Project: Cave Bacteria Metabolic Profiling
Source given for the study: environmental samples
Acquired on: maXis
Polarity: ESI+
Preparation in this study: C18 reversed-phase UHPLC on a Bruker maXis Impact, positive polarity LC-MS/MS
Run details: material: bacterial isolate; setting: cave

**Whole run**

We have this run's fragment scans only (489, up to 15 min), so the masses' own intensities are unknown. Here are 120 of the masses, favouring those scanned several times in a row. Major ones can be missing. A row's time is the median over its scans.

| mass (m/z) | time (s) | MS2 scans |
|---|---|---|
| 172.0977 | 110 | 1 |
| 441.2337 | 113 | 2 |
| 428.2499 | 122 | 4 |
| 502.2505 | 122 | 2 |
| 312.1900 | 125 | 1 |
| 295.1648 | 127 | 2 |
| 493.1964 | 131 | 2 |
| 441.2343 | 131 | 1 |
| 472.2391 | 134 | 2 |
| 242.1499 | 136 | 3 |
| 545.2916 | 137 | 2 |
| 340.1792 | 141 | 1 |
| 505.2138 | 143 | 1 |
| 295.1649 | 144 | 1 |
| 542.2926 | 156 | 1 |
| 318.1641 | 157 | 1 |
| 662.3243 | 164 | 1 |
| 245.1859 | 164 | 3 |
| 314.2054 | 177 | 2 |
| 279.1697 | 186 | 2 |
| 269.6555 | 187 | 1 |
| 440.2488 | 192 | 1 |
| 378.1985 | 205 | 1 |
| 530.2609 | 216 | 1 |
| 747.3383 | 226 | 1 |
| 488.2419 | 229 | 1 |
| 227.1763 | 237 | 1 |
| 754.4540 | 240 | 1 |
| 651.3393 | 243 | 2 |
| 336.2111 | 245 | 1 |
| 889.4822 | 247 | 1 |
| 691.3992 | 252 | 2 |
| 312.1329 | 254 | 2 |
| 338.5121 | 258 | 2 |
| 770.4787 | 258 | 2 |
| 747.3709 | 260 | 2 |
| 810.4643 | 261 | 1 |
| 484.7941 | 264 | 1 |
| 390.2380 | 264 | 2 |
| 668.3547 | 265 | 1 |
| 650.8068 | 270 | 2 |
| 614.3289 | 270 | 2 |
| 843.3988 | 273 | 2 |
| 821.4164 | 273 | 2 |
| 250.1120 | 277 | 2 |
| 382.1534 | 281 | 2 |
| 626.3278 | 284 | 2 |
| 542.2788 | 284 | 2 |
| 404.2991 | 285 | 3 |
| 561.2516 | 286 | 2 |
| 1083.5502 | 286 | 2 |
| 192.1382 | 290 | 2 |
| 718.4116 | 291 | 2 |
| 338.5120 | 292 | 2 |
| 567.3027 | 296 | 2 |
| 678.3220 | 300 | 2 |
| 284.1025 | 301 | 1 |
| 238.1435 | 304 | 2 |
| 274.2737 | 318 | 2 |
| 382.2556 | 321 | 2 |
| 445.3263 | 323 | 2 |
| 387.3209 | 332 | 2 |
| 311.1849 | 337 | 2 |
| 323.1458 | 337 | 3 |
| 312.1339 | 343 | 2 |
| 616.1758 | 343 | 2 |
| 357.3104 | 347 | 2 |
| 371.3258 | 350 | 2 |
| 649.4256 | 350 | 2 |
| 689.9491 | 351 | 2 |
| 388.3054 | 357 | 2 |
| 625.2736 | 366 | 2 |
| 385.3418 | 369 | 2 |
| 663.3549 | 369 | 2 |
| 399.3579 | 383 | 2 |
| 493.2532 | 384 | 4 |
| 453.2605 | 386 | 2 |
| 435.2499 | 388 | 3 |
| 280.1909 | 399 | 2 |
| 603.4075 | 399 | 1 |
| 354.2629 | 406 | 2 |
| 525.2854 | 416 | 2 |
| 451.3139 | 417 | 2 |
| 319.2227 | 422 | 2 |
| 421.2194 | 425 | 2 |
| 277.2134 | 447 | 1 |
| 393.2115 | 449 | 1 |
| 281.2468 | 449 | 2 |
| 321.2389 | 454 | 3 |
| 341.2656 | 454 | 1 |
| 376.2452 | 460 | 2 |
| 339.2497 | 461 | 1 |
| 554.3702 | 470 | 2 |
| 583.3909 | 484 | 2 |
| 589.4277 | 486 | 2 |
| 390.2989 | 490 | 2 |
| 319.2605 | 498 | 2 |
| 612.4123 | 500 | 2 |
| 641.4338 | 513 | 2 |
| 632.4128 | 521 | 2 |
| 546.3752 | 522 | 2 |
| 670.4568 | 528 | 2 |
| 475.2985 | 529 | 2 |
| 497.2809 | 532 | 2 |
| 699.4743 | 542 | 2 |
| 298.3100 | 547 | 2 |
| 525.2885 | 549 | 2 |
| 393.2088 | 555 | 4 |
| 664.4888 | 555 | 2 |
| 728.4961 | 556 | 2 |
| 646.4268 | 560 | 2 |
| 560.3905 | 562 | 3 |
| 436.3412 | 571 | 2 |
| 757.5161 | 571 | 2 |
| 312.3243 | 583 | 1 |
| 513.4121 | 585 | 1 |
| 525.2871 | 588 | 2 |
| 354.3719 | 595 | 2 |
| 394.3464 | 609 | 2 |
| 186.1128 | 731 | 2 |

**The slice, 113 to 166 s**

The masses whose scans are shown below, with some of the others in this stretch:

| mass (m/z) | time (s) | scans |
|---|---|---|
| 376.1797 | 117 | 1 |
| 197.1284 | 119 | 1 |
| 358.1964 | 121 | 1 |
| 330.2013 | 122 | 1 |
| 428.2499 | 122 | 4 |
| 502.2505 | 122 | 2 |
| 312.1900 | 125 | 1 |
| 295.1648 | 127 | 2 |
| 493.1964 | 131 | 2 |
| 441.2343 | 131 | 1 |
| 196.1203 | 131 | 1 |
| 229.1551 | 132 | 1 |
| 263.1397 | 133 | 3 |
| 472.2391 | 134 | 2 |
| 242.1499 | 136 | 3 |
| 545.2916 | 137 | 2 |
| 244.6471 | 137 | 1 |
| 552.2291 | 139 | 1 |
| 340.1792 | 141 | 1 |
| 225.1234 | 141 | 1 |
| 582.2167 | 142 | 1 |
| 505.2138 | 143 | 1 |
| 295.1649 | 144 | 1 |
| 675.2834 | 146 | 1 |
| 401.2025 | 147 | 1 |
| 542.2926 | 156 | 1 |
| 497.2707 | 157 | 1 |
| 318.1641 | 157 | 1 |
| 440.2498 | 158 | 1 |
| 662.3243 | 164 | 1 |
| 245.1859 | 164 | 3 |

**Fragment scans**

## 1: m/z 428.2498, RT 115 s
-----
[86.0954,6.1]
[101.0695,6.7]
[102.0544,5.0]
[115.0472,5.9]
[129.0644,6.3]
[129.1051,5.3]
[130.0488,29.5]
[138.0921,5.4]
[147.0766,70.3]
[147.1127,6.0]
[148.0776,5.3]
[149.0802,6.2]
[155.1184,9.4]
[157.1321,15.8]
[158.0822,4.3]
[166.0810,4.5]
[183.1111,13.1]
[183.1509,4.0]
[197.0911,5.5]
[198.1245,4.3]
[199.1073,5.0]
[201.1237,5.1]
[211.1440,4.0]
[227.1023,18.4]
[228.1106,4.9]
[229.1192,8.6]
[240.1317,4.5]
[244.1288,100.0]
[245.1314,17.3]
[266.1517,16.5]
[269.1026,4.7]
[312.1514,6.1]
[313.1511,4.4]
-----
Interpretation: Ion C19H34N5O6+, likely [M+H]+ of C19H33N5O6; structure open. A better scan would help confirm this.
Assigned peaks: 86.0954 C5H12N+; 102.0544 C4H8NO2+; 138.0921 C8H12NO+; 147.0766 C5H11N2O3+; 147.1127 C6H15N2O2+; 155.1184 C8H15N2O+; 158.0822 C7H12NO3+; 166.0810 C4H12N3O4+; 183.1509 C10H19N2O+; 197.0911 C9H13N2O3+; 198.1245 C9H16N3O2+; 199.1073 C9H15N2O3+; 201.1237 C9H17N2O3+; 211.1440 C11H19N2O2+; 227.1023 C10H15N2O4+; 228.1106 C8H14N5O3+; 229.1192 C10H17N2O4+; 244.1288 C10H18N3O4+; 269.1026 C13H17O6+; 313.1511 C13H21N4O5+
Structure candidates for C19H33N5O6 [M+H]+, most likely first: CCC(C)C(NC(=O)C(C)N)C(=O)N1CCCC1C(=O)NC(CCC(N)=O)C(=O)O (in silico): 11%; CC(C)CC(NC(=O)C(C)N)C(=O)N1CCCC1C(=O)NC(CCC(N)=O)C(=O)O (in silico): 7%; not listed: 82%

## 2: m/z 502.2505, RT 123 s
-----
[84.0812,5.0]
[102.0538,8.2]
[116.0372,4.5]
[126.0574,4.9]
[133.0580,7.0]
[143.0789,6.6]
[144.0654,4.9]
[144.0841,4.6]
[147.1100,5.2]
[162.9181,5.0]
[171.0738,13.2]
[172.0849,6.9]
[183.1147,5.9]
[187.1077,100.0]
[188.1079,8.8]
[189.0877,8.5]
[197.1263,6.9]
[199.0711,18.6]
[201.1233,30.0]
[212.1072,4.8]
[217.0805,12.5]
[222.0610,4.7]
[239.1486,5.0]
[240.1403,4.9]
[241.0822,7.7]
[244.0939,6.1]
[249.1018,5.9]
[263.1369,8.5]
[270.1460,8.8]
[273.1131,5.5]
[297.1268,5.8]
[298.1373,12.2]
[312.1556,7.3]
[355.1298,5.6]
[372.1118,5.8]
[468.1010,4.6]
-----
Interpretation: Ion C21H36N5O9+, likely [M+H]+ of C21H35N5O9; structure open. A better scan would help confirm this.
Assigned peaks: 84.0812 C5H10N+; 144.0654 C6H10NO3+; 183.1147 C9H15N2O2+; 187.1077 C8H15N2O3+; 188.1079 C12H14NO+; 189.0877 C7H13N2O4+; 199.0711 C8H11N2O4+; 201.1233 C9H17N2O3+; 212.1072 C14H14NO+; 240.1403 C16H18NO+; 241.0822 C10H13N2O5+; 244.0939 C9H14N3O5+; 249.1018 C16H13N2O+; 297.1268 C10H21N2O8+; 312.1556 C14H22N3O5+; 355.1298 C19H19N2O5+; 372.1118 C13H18N5O8+

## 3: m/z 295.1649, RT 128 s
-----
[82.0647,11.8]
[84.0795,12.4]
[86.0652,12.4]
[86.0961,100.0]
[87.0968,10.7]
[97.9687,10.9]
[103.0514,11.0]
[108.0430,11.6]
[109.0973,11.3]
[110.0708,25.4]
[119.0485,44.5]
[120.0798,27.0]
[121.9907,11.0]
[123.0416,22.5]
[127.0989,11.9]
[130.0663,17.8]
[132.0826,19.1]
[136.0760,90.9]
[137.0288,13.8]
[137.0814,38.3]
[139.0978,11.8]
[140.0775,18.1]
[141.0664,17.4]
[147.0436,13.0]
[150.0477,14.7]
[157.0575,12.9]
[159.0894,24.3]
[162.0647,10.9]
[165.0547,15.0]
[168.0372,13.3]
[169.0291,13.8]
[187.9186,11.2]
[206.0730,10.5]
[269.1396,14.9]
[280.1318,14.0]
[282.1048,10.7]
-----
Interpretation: [M+H]+ of C15H22N2O4; a weak lead is H-Leu-Tyr-OH, CC(C)CC(N)C(=O)NC(Cc1ccc(O)cc1)C(=O)O or something close to it. Likely class: Carboxylic acids and derivatives.
Assigned peaks: 82.0647 C5H8N+; 84.0795 C5H10N+; 86.0961 C5H12N+; 103.0514 C3H7N2O2+; 108.0430 C6H6NO+; 119.0485 C8H7O+; 120.0798 C8H10N+; 123.0416 C2H7N2O4+; 130.0663 C9H8N+; 132.0826 C9H10N+; 136.0760 C8H10NO+; 141.0664 C6H9N2O2+; 147.0436 C9H7O2+; 165.0547 C9H9O3+

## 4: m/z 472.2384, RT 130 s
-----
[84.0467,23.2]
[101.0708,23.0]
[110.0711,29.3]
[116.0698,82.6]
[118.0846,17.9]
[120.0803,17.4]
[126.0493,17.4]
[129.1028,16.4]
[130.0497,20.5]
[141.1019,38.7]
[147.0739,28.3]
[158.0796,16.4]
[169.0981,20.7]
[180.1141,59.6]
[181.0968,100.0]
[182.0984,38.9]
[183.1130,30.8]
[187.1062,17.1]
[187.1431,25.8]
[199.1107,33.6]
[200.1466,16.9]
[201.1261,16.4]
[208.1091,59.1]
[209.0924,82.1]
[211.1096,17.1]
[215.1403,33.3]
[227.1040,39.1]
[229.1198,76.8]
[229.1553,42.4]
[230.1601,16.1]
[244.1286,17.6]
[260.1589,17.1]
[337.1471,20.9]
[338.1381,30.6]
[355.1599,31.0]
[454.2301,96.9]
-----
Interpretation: Ion C20H34N5O8+, likely [M+H]+ of C20H33N5O8; structure open.
Assigned peaks: 101.0708 C4H9N2O+; 110.0711 C5H8N3+; 116.0698 C5H10NO2+; 120.0803 C8H10N+; 129.1028 C6H13N2O+; 130.0497 C5H8NO3+; 141.1019 C7H13N2O+; 169.0981 C8H13N2O2+; 180.1141 C9H14N3O+; 181.0968 C9H13N2O2+; 183.1130 C9H15N2O2+; 187.1431 C9H19N2O2+; 199.1107 C14H15O+; 208.1091 C10H14N3O2+; 209.0924 C10H13N2O3+; 215.1403 C10H19N2O3+; 227.1040 C10H15N2O4+; 229.1553 C11H21N2O3+; 244.1286 C10H18N3O4+; 260.1589 C11H22N3O4+; 355.1599 C15H23N4O6+; 454.2301 C20H32N5O7+ (loss of H2O)
Structure candidates for C20H33N5O8 [M+H]+, most likely first: CC(C)C(NC(=O)C(CCC(=O)O)NC(=O)C1CCCN1C(=O)C(N)CCC(N)=O)C(=O)O (in silico): 13%; not listed: 87%

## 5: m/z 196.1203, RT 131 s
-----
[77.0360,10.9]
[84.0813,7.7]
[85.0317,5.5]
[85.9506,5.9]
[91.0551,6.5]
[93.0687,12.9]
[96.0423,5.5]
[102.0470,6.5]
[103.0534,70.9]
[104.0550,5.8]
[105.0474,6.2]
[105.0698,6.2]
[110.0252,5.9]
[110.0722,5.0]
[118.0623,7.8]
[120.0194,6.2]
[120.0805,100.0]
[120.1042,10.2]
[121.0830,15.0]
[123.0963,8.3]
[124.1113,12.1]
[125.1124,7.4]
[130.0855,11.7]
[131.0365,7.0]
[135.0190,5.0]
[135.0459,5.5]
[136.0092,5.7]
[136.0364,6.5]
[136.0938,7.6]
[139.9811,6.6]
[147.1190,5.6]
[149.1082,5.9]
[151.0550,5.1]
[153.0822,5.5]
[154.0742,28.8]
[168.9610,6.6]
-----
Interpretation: Neutral losses: C3H6 to 154.0742.

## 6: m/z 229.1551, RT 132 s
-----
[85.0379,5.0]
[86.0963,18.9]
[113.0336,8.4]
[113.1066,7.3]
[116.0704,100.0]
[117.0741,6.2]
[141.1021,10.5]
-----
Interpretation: Ion C11H21N2O3+, likely [M+H]+ of C11H20N2O3; structure open.
Assigned peaks: 85.0379 C3H5N2O+; 86.0963 C5H12N+; 113.0336 C4H5N2O2+; 113.1066 C6H13N2+; 116.0704 C5H10NO2+; 141.1021 C7H13N2O+ (loss of C4H8O2)

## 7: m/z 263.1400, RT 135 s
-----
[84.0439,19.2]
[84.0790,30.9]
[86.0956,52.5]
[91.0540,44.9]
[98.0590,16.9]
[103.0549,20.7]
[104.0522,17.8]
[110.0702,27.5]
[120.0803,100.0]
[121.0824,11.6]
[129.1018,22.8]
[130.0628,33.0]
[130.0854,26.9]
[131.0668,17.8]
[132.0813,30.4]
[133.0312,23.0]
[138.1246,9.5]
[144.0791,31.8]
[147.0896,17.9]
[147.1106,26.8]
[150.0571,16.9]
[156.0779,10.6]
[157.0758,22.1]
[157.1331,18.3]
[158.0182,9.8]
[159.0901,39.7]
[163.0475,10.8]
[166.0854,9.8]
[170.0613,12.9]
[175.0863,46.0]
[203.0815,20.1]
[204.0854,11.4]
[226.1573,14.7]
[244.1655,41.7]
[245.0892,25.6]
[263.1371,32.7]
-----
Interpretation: Ion C14H19N2O3+, likely [M+H]+ of C14H18N2O3; structure open. A better scan would help confirm this.
Assigned peaks: 84.0439 C4H6NO+; 84.0790 C5H10N+; 86.0956 C5H12N+; 91.0540 C7H7+; 98.0590 C5H8NO+; 103.0549 C8H7+; 120.0803 C8H10N+; 129.1018 C6H13N2O+; 130.0854 C6H12NO2+; 132.0813 C9H10N+; 144.0791 C10H10N+; 157.0758 C10H9N2+; 159.0901 C10H11N2+; 166.0854 C9H12NO2+ (loss of C5H7NO); 170.0613 C11H8NO+; 175.0863 C10H11N2O+ (loss of C4H8O2); 203.0815 C11H11N2O2+ (loss of C3H8O); 263.1371 precursor

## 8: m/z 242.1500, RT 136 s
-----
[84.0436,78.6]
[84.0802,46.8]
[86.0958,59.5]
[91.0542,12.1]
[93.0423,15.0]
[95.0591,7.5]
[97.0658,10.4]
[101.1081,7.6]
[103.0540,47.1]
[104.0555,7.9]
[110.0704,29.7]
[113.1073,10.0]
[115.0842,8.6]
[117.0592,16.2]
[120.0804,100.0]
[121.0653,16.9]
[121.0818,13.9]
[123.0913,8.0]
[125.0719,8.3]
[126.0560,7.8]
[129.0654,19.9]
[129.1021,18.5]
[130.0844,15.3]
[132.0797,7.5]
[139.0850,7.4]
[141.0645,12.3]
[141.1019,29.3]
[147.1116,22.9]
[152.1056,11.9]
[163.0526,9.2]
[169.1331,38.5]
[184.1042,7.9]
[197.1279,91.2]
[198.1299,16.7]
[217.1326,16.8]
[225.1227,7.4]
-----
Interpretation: [M+H]+ of C11H19N3O3; a weak lead is CC(C)CC1NC(=O)C(CCC(N)=O)NC1=O or something close to it.
Assigned peaks: 84.0436 C4H6NO+; 84.0802 C5H10N+; 86.0958 C5H12N+; 91.0542 C7H7+; 95.0591 C5H7N2+; 97.0658 C6H9O+; 101.1081 C5H13N2+; 103.0540 C8H7+; 110.0704 C5H8N3+; 113.1073 C6H13N2+; 120.0804 C8H10N+; 121.0653 C8H9O+; 123.0913 C7H11N2+; 125.0719 C6H9N2O+; 126.0560 C6H8NO2+; 129.0654 C5H9N2O2+; 129.1021 C6H13N2O+; 132.0797 C9H10N+; 139.0850 C7H11N2O+; 141.0645 C6H9N2O2+; 141.1019 C7H13N2O+; 147.1116 C6H15N2O2+ (loss of C5H5NO); 152.1056 C9H14NO+ (loss of C2H6N2O2); 169.1331 C9H17N2O+ (loss of C2H3NO2); 197.1279 C10H17N2O2+ (loss of CH3NO); 225.1227 C11H17N2O3+ (loss of NH3)
Structure candidates for C11H19N3O3 [M+H]+, most likely first: CC(C)CC1NC(=O)C(CCC(N)=O)NC1=O: 37%; 3-(5-butan-2-yl-3,6-dioxopiperazin-2-yl)propanamide, CCC(C)C1NC(=O)C(CCC(N)=O)NC1=O (in silico): 3%; not listed: 60%

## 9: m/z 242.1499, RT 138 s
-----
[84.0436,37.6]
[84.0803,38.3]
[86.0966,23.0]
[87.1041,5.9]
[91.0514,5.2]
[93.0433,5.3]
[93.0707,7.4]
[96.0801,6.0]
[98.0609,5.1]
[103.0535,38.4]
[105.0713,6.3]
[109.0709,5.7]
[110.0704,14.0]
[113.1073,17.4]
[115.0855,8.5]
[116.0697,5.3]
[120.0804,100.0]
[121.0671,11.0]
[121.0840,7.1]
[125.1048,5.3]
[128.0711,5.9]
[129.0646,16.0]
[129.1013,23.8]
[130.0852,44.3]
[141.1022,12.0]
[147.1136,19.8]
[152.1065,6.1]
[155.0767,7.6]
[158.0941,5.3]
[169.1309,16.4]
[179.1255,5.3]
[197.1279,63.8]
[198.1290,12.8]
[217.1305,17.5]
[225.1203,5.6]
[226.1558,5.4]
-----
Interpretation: Ion C11H20N3O3+, likely [M+H]+ of C11H19N3O3; structure open. A better scan would help confirm this.
Assigned peaks: 84.0436 C4H6NO+; 84.0803 C5H10N+; 86.0966 C5H12N+; 91.0514 C2H7N2O2+; 93.0433 C5H5N2+; 93.0707 C7H9+; 96.0801 C6H10N+; 98.0609 C5H8NO+; 103.0535 C8H7+; 105.0713 C8H9+; 110.0704 C5H8N3+; 113.1073 C6H13N2+; 115.0855 C5H11N2O+; 116.0697 C5H10NO2+; 120.0804 C8H10N+; 128.0711 C6H10NO2+; 129.0646 C5H9N2O2+; 129.1013 C6H13N2O+; 130.0852 C6H12NO2+; 141.1022 C7H13N2O+; 147.1136 C6H15N2O2+ (loss of C5H5NO); 152.1065 C9H14NO+ (loss of C2H6N2O2); 197.1279 C10H17N2O2+ (loss of CH3NO)
Structure candidates for C11H19N3O3 [M+H]+, most likely first: CC(C)CC1NC(=O)C(CCC(N)=O)NC1=O: 30%; not listed: 70%

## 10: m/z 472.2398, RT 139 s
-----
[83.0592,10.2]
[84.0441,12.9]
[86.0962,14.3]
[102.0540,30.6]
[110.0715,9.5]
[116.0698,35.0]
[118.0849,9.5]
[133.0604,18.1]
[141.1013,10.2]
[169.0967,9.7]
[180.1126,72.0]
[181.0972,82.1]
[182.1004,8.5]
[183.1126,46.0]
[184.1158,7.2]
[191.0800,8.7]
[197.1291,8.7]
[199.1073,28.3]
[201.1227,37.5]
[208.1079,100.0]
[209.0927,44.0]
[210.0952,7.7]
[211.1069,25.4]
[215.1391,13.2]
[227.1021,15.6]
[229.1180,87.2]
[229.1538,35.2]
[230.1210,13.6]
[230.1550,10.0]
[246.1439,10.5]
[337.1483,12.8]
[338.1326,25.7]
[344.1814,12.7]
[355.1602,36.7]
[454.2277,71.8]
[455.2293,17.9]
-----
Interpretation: Best ion formula, uncertain: C20H34N5O8+.
Assigned peaks: 83.0592 C4H7N2+; 84.0441 C4H6NO+; 86.0962 C5H12N+; 102.0540 C4H8NO2+; 110.0715 C5H8N3+; 116.0698 C5H10NO2+; 133.0604 C4H9N2O3+; 141.1013 C7H13N2O+; 169.0967 C8H13N2O2+; 180.1126 C9H14N3O+; 181.0972 C9H13N2O2+; 183.1126 C9H15N2O2+; 197.1291 C10H17N2O2+; 199.1073 C9H15N2O3+; 201.1227 C9H17N2O3+; 208.1079 C10H14N3O2+; 209.0927 C10H13N2O3+; 211.1069 C10H15N2O3+; 215.1391 C10H19N2O3+; 227.1021 C10H15N2O4+; 229.1180 C10H17N2O4+; 229.1538 C11H21N2O3+; 246.1439 C10H20N3O4+; 355.1602 C15H23N4O6+; 454.2277 C20H32N5O7+ (loss of H2O)
Structure candidates for C20H33N5O8 [M+H]+, most likely first: CC(C)C(NC(=O)C(CCC(=O)O)NC(=O)C1CCCN1C(=O)C(N)CCC(N)=O)C(=O)O (in silico): 13%; CC(C)C(NC(=O)C(CCC(=O)O)NC(=O)C(CCC(N)=O)NC(=O)C1CCCN1)C(=O)O (in silico): 3%; not listed: 84%

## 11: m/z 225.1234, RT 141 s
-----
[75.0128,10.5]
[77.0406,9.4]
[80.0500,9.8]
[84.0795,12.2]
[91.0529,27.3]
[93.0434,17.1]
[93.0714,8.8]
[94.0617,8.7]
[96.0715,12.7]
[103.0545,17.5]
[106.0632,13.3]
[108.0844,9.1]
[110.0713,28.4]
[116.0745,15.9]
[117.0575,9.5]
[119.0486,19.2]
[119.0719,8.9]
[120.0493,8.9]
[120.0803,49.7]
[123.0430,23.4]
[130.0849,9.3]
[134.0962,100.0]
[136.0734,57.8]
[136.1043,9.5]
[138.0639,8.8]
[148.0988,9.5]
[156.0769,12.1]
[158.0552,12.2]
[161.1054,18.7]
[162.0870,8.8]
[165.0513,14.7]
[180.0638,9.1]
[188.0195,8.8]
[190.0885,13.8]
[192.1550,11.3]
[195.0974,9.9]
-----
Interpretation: Best ion formula, uncertain: C11H17N2O3+.
Assigned peaks: 80.0500 C5H6N+; 84.0795 C5H10N+; 91.0529 C7H7+; 93.0434 C5H5N2+; 93.0714 C7H9+; 103.0545 C8H7+; 119.0486 C8H7O+; 119.0719 C5H11O3+; 120.0803 C8H10N+; 123.0430 C7H7O2+; 130.0849 C6H12NO2+ (loss of C5H5NO); 134.0962 C9H12N+ (loss of C2H5NO3); 180.0638 C9H10NO3+ (loss of C2H7N); 190.0885 C11H12NO2+ (loss of H2O + NH3)

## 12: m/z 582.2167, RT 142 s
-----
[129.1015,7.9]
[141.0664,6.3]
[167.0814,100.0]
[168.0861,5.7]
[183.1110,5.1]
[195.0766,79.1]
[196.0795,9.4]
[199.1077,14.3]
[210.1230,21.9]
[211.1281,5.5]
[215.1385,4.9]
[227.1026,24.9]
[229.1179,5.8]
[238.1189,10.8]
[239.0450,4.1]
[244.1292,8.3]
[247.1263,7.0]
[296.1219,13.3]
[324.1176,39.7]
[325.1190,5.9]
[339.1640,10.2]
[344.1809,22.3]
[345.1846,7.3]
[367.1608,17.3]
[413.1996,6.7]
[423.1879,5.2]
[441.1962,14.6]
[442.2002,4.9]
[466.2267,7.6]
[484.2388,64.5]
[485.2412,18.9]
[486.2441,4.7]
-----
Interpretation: Ion C21H37N5O12P+, likely [M+H]+ of C21H36N5O12P; structure open.
Assigned peaks: 129.1015 C6H13N2O+; 215.1385 C10H19N2O3+; 484.2388 C21H34N5O8+ (loss of H3PO4)

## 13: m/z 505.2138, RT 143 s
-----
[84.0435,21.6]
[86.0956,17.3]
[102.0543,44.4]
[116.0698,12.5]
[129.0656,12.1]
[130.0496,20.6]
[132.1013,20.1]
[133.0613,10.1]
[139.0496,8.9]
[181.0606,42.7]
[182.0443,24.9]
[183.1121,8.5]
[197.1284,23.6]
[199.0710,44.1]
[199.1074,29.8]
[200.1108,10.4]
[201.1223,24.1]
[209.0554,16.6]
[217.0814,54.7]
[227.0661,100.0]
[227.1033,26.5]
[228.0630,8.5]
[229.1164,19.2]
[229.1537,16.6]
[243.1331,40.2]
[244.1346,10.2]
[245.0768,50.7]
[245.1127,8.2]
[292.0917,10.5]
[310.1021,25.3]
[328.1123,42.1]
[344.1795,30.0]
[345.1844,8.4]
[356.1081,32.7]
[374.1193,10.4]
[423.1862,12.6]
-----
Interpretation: Ion C20H33N4O11+, likely [M+H]+ of C20H32N4O11; structure open. Likely class: Polypeptides.
Assigned peaks: 84.0435 C4H6NO+; 86.0956 C5H12N+; 102.0543 C4H8NO2+; 116.0698 C5H10NO2+; 129.0656 C5H9N2O2+; 130.0496 C5H8NO3+; 132.1013 C6H14NO2+; 133.0613 C4H9N2O3+; 139.0496 C6H7N2O2+; 181.0606 C8H9N2O3+; 182.0443 C8H8NO4+; 183.1121 C9H15N2O2+; 197.1284 C10H17N2O2+; 199.0710 C8H11N2O4+; 199.1074 C9H15N2O3+; 201.1223 C9H17N2O3+; 209.0554 C9H9N2O4+; 217.0814 C8H13N2O5+; 227.0661 C9H11N2O5+; 227.1033 C10H15N2O4+; 229.1537 C11H21N2O3+; 243.1331 C11H19N2O4+; 245.0768 C9H13N2O6+; 245.1127 C10H17N2O5+; 310.1021 C13H16N3O6+; 328.1123 C13H18N3O7+; 356.1081 C14H18N3O8+

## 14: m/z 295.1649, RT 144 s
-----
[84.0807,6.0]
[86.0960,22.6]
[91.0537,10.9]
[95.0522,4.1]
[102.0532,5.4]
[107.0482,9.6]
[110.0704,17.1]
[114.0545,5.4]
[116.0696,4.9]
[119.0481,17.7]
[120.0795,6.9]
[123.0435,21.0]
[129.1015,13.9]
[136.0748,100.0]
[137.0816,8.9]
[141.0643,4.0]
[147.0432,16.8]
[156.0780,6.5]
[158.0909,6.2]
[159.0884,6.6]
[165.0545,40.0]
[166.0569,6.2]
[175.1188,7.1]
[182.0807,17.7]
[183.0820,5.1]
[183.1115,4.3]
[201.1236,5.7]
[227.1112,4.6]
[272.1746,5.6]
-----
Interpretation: [M+H]+ of C15H22N2O4; a weak lead is H-Leu-Tyr-OH, CC(C)CC(N)C(=O)NC(Cc1ccc(O)cc1)C(=O)O or something close to it.
Assigned peaks: 84.0807 C5H10N+; 86.0960 C5H12N+; 91.0537 C7H7+; 102.0532 C4H8NO2+; 107.0482 C7H7O+; 114.0545 C5H8NO2+; 116.0696 C5H10NO2+; 119.0481 C8H7O+; 120.0795 C8H10N+; 123.0435 C7H7O2+; 129.1015 C6H13N2O+; 136.0748 C8H10NO+; 137.0816 C5H13O4+; 141.0643 C6H9N2O2+; 147.0432 C9H7O2+; 165.0545 C9H9O3+; 182.0807 C9H12NO3+; 183.1115 C9H15N2O2+; 201.1236 C9H17N2O3+ (loss of C6H6O)

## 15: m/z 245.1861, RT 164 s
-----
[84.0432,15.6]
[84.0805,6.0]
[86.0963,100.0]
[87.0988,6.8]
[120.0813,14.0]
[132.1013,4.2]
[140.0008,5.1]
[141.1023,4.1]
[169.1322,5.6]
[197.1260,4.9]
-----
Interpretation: Ion C12H25N2O3+, likely [M+H]+ of C12H24N2O3; structure open. Likely class: Carboxylic acids and derivatives. A better scan would help confirm this.
Assigned peaks: 84.0432 C4H6NO+; 84.0805 C5H10N+; 86.0963 C5H12N+; 120.0813 C8H10N+; 132.1013 C6H14NO2+; 141.1023 C7H13N2O+; 169.1322 C9H17N2O+ (loss of C3H8O2)
Structure candidates for C12H24N2O3 [M+H]+, most likely first: Leucylleucine, CC(C)CC(N)C(=O)NC(CC(C)C)C(=O)O: 15%; H-Leu-Ile-OH, CCC(C)C(NC(=O)C(N)CC(C)C)C(=O)O: 3%; not listed: 82%

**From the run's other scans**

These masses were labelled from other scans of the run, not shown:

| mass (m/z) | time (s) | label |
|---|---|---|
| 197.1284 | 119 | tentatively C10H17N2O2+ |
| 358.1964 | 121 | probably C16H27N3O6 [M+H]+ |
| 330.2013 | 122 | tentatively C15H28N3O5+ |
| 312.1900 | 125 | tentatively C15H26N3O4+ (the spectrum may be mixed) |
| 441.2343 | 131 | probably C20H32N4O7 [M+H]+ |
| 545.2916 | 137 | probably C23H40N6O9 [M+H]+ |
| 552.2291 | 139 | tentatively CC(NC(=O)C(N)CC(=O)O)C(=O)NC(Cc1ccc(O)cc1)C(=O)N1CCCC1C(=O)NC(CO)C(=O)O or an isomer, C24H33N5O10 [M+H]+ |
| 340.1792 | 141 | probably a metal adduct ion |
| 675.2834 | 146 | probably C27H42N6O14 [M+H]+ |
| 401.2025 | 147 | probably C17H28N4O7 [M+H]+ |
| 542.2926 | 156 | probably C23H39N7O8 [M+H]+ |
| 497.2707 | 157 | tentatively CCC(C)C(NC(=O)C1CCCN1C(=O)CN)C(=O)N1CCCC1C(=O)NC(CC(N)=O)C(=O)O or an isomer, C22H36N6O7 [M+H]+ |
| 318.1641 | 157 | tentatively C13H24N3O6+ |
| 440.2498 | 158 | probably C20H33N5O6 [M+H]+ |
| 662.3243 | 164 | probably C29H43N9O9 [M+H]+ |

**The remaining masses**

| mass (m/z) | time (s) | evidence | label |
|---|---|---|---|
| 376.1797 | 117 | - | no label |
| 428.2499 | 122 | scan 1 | probably C19H33N5O6 [M+H]+ |
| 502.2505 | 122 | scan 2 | probably C21H35N5O9 [M+H]+ |
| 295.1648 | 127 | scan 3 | tentatively H-Leu-Tyr-OH or an isomer, C15H22N2O4 [M+H]+ |
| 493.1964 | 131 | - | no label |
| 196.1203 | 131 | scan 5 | no label |
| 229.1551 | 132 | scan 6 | probably C11H20N2O3 [M+H]+ |
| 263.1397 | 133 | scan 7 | probably C14H18N2O3 [M+H]+ |
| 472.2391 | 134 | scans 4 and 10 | probably C20H33N5O8 [M+H]+ |
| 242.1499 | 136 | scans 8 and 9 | tentatively CC(C)CC1NC(=O)C(CCC(N)=O)NC1=O or an isomer, C11H19N3O3 [M+H]+ |
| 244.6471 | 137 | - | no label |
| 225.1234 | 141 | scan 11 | tentatively C11H17N2O3+ |
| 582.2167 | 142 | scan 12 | probably C21H36N5O12P [M+H]+ |
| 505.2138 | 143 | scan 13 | probably C20H32N4O11 [M+H]+ |
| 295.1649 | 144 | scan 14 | tentatively H-Leu-Tyr-OH or an isomer, C15H22N2O4 [M+H]+ |
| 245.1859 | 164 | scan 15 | probably C12H24N2O3 [M+H]+ |